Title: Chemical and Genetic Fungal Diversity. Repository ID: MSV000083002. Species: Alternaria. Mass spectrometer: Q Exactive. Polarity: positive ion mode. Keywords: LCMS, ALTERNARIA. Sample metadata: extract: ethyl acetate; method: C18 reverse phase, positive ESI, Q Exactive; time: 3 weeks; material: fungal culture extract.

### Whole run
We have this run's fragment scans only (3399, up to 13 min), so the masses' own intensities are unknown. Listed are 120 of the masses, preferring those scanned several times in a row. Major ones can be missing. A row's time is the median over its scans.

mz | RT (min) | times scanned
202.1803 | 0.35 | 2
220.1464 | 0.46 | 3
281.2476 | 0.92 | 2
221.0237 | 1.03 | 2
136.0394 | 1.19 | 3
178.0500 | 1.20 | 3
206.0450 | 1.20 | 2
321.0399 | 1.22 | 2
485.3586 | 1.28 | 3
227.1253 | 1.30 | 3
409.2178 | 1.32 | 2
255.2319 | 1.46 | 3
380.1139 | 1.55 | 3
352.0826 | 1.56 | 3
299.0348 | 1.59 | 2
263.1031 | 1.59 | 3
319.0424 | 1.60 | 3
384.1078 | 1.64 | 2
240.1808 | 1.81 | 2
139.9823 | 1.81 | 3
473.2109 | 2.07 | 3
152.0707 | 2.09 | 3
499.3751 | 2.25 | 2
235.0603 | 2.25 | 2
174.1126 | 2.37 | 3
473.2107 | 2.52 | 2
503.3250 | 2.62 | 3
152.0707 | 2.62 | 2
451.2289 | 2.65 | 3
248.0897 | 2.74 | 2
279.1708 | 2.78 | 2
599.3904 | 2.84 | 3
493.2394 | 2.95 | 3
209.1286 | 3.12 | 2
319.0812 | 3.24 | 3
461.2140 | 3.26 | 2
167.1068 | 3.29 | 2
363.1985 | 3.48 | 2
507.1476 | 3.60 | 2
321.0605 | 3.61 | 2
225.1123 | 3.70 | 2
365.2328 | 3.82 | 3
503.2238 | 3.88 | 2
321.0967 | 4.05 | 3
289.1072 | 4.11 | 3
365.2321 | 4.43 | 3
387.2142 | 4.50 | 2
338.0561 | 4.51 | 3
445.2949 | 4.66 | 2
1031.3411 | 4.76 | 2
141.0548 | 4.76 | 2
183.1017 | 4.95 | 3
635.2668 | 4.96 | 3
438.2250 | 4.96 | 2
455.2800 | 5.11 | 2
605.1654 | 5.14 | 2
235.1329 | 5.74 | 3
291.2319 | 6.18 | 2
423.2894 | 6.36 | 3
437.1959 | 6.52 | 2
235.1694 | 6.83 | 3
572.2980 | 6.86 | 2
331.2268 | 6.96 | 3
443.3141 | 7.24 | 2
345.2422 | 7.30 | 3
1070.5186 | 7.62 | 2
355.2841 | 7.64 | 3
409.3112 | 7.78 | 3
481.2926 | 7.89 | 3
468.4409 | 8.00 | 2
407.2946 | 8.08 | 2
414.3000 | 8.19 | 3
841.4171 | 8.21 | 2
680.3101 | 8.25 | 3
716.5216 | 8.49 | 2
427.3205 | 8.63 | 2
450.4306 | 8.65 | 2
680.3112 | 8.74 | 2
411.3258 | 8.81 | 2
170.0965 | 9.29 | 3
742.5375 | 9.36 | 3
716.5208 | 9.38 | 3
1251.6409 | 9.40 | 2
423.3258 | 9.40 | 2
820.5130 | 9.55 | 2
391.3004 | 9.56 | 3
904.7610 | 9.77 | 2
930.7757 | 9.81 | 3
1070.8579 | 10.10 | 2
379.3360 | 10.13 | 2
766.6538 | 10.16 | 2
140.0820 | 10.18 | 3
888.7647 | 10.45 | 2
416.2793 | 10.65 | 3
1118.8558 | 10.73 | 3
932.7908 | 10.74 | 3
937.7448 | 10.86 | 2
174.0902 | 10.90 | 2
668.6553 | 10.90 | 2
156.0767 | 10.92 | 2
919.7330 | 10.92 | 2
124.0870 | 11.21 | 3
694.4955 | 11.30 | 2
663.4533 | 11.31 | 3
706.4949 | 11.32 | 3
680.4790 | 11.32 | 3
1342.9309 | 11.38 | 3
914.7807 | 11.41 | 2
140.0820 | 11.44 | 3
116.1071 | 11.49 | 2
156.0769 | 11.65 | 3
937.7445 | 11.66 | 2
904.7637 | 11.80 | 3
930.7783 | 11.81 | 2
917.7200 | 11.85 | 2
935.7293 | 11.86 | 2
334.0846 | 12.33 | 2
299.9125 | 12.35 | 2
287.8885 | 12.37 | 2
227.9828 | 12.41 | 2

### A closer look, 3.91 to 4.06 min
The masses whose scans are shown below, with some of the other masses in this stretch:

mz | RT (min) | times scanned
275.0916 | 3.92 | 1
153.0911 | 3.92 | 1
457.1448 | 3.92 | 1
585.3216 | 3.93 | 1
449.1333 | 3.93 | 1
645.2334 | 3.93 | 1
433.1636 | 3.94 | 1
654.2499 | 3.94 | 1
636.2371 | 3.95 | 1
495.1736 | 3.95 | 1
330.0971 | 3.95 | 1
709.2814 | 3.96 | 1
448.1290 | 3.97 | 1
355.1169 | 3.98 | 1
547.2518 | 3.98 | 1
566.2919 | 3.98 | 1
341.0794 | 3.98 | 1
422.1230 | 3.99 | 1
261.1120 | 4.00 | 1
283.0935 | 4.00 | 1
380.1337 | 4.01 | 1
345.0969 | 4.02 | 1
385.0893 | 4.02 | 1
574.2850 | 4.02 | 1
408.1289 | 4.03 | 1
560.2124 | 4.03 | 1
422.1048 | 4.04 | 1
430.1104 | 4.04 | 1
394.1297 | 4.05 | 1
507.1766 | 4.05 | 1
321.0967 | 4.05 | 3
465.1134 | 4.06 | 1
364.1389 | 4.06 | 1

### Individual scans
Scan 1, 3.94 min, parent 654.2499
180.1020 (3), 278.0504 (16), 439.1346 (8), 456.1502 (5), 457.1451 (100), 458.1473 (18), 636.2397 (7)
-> Formula C28H34F3N7O8 ([M+H]+), rings plus double bonds: 14. No structure assigned.
Peak formulas, by exact mass: 636.2397: C28H33F3N7O7+ loss of H2O | 278.0504: C8H7F3N5O3+

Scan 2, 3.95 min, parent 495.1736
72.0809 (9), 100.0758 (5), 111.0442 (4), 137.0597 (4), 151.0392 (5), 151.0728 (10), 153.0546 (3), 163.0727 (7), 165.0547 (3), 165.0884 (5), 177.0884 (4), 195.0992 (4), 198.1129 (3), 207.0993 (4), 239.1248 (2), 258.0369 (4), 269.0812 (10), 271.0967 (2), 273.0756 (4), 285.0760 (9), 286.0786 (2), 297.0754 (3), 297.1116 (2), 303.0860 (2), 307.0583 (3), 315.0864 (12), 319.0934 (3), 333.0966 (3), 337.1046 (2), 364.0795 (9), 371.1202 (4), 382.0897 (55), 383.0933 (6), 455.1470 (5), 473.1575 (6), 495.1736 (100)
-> Fragments with one fitting formula: 153.0546 C8H9O3+, 137.0597 C8H9O2+, 111.0442 C6H7O2+, 100.0758 C5H10NO+, 72.0809 C4H10N+. Formula candidates: C24H28N2NaO8+ 0.21.

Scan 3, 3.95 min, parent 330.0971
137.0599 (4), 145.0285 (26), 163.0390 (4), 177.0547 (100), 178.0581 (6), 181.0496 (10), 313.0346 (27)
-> Tentative: N-Feruloyl-5-hydroxyanthranilic acid (C17H15NO6, [M+H]+), COc1cc(C=CC(=O)Nc2ccc(O)cc2C(=O)O)ccc1O, or a close isomer.
Peak formulas, by exact mass: 177.0547: C10H9O3+ loss of C7H7NO3 | 145.0285: C9H5O2+ loss of C8H11NO4

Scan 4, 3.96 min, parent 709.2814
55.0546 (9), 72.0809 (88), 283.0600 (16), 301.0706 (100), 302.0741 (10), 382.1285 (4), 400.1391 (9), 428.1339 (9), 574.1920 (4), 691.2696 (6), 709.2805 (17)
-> Fragments with one fitting formula: 72.0809 C4H10N+, 55.0546 C4H7+. Formula candidates: C33H45N2O15+ 0.35.

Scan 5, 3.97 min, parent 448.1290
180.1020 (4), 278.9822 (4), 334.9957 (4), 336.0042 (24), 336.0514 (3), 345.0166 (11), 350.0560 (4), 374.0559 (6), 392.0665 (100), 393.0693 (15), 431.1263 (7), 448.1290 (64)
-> Reads as metal adduct ion.

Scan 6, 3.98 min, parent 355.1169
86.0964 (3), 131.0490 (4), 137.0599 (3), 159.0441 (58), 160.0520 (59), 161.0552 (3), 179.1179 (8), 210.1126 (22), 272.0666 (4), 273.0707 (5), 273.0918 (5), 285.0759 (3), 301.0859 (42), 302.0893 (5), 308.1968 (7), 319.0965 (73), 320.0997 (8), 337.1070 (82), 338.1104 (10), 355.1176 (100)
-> Ion formula C20H19O6+; adduct and structure open.
Peak formulas, by exact mass: 355.1176: C20H19O6+ precursor | 337.1070: C20H17O5+ loss of H2O | 319.0965: C20H15O4+ loss of 2 H2O | 301.0859: C20H13O3+ loss of 3 H2O | 273.0918: C19H13O2+ | 160.0520: C10H8O2+• | 159.0441: C10H7O2+ loss of C10H12O4 | 137.0599: C8H9O2+ | 131.0490: C9H7O+

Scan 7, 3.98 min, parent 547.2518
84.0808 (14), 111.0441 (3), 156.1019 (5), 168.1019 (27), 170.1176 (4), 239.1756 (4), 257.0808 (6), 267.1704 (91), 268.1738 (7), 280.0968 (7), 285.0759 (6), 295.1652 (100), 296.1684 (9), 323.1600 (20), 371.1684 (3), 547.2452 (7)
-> Fragments with one fitting formula: 168.1019 C9H14NO2+, 84.0808 C5H10N+.

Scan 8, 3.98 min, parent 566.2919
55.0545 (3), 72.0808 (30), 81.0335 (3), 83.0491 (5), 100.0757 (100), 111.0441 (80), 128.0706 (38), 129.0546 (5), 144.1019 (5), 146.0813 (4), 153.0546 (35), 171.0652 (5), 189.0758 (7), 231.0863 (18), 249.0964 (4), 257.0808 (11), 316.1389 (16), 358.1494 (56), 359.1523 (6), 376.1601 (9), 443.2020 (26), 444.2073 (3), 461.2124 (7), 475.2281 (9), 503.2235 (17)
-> Formula candidates: C24H44N3O12+ 0.88. Assuming C24H44N3O12+: peaks explained: 503.2235 C22H35N2O11+, 475.2281 C21H35N2O10+, 461.2124 C20H33N2O10+, 376.1601 C16H26NO9+, 358.1494 C16H24NO8+, 316.1389 C14H22NO7+, 257.0808 C15H13O4+, 249.0964 C10H17O7+, 231.0863 C10H15O6+, 189.0758 C8H13O5+, 171.0652 C8H11O4+, 153.0546 C8H9O3+, 146.0813 C6H12NO3+, 144.1019 C7H14NO2+, 129.0546 C6H9O3+, 128.0706 C6H10NO2+, 111.0441 C6H7O2+, 100.0757 C5H10NO+, 83.0491 C5H7O+, 72.0808 C4H10N+.

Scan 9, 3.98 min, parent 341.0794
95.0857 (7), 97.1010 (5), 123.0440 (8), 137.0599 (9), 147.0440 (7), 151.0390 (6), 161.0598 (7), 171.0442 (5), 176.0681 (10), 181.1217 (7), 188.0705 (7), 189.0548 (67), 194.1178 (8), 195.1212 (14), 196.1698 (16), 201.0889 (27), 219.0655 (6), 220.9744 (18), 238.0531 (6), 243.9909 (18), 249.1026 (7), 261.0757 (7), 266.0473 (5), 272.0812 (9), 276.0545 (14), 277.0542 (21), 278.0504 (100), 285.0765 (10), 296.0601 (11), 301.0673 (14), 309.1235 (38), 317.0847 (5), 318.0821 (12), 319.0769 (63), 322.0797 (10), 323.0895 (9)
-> Fragments with one fitting formula: 137.0599 C8H9O2+, 123.0440 C7H7O2+, 97.1010 C7H13+, 95.0857 C7H11+.

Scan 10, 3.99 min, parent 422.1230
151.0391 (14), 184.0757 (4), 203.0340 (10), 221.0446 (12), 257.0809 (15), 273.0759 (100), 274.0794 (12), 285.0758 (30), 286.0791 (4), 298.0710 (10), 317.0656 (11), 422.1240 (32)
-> Formula candidates: C23H20NO7+ 0.66; C15H24N3O9S+ 0.32. Assuming C23H20NO7+: assigned ions: 317.0656 C16H13O7+, 298.0710 C16H12NO5+, 285.0758 C16H13O5+, 273.0759 C15H13O5+, 257.0809 C15H13O4+, 221.0446 C11H9O5+, 203.0340 C11H7O4+, 151.0391 C8H7O3+.

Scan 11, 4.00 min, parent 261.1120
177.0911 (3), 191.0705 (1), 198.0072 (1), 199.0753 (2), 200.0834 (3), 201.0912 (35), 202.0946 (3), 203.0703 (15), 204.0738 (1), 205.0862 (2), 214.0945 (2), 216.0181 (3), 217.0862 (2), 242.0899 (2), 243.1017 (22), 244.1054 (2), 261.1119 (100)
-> Ion formula C15H17O4+; adduct and structure open.
Peak formulas, by exact mass: 261.1119: C15H17O4+ precursor | 243.1017: C15H15O3+ loss of H2O | 217.0862: C13H13O3+ loss of C2H4O | 205.0862: C12H13O3+ loss of C3H4O | 203.0703: C12H11O3+ loss of C3H6O | 201.0912: C13H13O2+ loss of C2H4O2 | 199.0753: C13H11O2+ loss of C2H6O2 | 177.0911: C11H13O2+ loss of C4H4O2

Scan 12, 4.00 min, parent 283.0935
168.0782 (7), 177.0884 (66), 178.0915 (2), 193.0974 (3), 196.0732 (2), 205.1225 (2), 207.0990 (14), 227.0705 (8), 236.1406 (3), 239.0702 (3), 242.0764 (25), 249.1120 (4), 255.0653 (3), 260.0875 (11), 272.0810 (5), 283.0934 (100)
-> Best ion formula, uncertain: C15H16NaO4+. A better scan would help confirm this.

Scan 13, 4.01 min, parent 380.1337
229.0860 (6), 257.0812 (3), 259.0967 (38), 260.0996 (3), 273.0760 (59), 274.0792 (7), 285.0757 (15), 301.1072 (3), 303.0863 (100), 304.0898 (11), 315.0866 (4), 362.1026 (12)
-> Ion C18H22NO8+, likely [M+NH4]+ of C18H18O8; structure open.
Peak formulas, by exact mass: 303.0863: C16H15O6+ loss of C2H7NO2 | 285.0757: C16H13O5+ | 273.0760: C15H13O5+ loss of C3H9NO3 | 259.0967: C15H15O4+ loss of C3H7NO4 | 229.0860: C14H13O3+ loss of C4H9NO5

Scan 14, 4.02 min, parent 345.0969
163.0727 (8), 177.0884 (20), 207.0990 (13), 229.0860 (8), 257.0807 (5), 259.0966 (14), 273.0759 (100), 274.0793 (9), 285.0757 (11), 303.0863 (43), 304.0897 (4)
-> Ion C18H17O7+, likely [M+H]+ of C18H16O7; structure open.
Peak formulas, by exact mass: 303.0863: C16H15O6+ loss of C2H2O | 285.0757: C16H13O5+ loss of C2H4O2 | 273.0759: C15H13O5+ loss of C3H4O2 | 259.0966: C15H15O4+ loss of C3H2O3 | 257.0807: C15H13O4+ loss of C3H4O3 | 229.0860: C14H13O3+ loss of C4H4O4

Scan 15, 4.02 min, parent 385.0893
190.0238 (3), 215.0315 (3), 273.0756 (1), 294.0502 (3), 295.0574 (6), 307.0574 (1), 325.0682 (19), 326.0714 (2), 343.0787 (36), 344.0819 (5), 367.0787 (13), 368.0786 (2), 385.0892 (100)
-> Comes out with scan 13, and together they fit one molecule, C18H18O8, as [M+NH4]+ there and [M+Na]+ here. The ion is then C18H18NaO8+.
Peak formulas, by exact mass: 385.0892: C18H18NaO8+ precursor | 367.0787: C18H16NaO7+ loss of H2O | 343.0787: C16H16NaO7+ loss of C2H2O | 325.0682: C16H14NaO6+ loss of C2H4O2 | 295.0574: C15H12NaO5+ loss of C3H6O3 | 215.0315: C10H8NaO4+ loss of C8H10O4

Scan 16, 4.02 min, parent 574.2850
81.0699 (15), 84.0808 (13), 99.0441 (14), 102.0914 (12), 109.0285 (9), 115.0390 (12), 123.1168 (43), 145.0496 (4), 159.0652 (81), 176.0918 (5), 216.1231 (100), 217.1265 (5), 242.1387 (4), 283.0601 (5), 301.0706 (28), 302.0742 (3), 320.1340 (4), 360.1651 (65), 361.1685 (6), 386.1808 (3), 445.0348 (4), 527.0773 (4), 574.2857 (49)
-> Best ion formula, uncertain: C27H44NO12+.
Peak formulas, by exact mass: 574.2857: C27H44NO12+ precursor | 360.1651: C16H26NO8+ | 301.0706: C16H13O6+ | 283.0601: C16H11O5+ | 242.1387: C12H20NO4+ | 216.1231: C10H18NO4+ | 176.0918: C7H14NO4+ | 159.0652: C7H11O4+ | 145.0496: C6H9O4+ | 123.1168: C9H15+ | 115.0390: C5H7O3+ | 109.0285: C6H5O2+ | 102.0914: C5H12NO+ | 99.0441: C5H7O2+ | 84.0808: C5H10N+ | 81.0699: C6H9+

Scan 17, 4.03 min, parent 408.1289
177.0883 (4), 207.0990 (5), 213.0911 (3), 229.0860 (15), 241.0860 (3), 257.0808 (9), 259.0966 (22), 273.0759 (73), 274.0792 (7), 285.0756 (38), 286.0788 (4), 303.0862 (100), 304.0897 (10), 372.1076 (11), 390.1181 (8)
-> Ion C19H22NO9+, likely [M+H]+ of C19H21NO9; structure open. Class: Benzene and substituted derivatives.
Structure candidates for C19H21NO9 [M+H]+, most likely first: COc1cc(O)c(Oc2cc(C)cc(O)c2C(=O)NC(CO)C(=O)O)c(CO)c1 (in silico) (0.20) | something else (0.80)
Peak formulas, by exact mass: 390.1181: C19H20NO8+ loss of H2O | 372.1076: C19H18NO7+ loss of 2 H2O | 303.0862: C16H15O6+ loss of C3H7NO3 | 285.0756: C16H13O5+ loss of C3H9NO4 | 273.0759: C15H13O5+ loss of C4H9NO4 | 259.0966: C15H15O4+ loss of C4H7NO5 | 257.0808: C15H13O4+ loss of C4H9NO5 | 229.0860: C14H13O3+ loss of C5H9NO6

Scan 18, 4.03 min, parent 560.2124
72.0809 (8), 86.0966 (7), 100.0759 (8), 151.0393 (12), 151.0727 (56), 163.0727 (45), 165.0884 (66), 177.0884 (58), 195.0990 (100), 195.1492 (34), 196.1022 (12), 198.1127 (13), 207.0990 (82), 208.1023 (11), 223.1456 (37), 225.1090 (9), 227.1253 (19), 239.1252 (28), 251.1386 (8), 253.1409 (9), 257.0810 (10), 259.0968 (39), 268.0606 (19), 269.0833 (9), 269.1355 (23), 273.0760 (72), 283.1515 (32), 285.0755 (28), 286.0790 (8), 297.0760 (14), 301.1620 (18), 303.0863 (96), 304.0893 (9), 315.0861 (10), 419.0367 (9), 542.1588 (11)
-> Fragments with one fitting formula: 100.0759 C5H10NO+, 86.0966 C5H12N+, 72.0809 C4H10N+.

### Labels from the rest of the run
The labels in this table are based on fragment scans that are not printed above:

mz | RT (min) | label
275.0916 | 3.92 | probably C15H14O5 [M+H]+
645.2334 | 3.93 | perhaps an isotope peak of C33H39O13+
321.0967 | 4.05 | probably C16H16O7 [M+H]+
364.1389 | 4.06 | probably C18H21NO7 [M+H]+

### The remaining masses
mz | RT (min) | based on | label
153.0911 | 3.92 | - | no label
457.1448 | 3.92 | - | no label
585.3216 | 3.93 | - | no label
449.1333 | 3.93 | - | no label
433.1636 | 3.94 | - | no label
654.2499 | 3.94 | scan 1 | probably C28H34F3N7O8 [M+H]+
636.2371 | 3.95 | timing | probably [M+H-H2O]+ of the molecule that gives 654.2499 (C28H34F3N7O8)
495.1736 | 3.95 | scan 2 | no label
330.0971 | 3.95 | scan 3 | tentatively N-Feruloyl-5-hydroxyanthranilic acid or an isomer, C17H15NO6 [M+H]+
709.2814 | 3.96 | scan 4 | no label
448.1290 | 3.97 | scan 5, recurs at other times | probably a metal adduct ion (perhaps background, or a peak's tail)
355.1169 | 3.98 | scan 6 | C20H19O6+
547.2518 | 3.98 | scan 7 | no label
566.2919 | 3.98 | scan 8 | no label
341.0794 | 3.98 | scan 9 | no label
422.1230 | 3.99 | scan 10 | no label
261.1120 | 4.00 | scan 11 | C15H17O4+
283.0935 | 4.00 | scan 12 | tentatively C15H16NaO4+
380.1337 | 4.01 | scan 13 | probably C18H18O8 [M+NH4]+
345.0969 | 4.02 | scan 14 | probably C18H16O7 [M+H]+
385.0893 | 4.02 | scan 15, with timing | probably [M+Na]+ of the molecule that gives 380.1337 (C18H18O8)
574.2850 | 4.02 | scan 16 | tentatively C27H44NO12+
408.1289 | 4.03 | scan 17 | probably C19H21NO9 [M+H]+
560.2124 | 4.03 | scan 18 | no label
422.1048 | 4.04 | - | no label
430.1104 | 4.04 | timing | probably [M+Na]+ of the molecule that gives 408.1289 (C19H21NO9)
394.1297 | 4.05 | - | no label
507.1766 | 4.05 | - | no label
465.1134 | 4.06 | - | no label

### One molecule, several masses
- At 3.94 min, 2 masses probably come from one molecule, C28H34F3N7O8: 654.2499 [M+H]+ and 636.2371 [M+H-H2O]+.
- At 4.01 min, 2 masses probably come from one molecule, C18H18O8: 380.1337 [M+NH4]+ and 385.0893 [M+Na]+.
- At 4.03 min, 2 masses probably come from one molecule, C19H21NO9: 408.1289 [M+H]+ and 430.1104 [M+Na]+.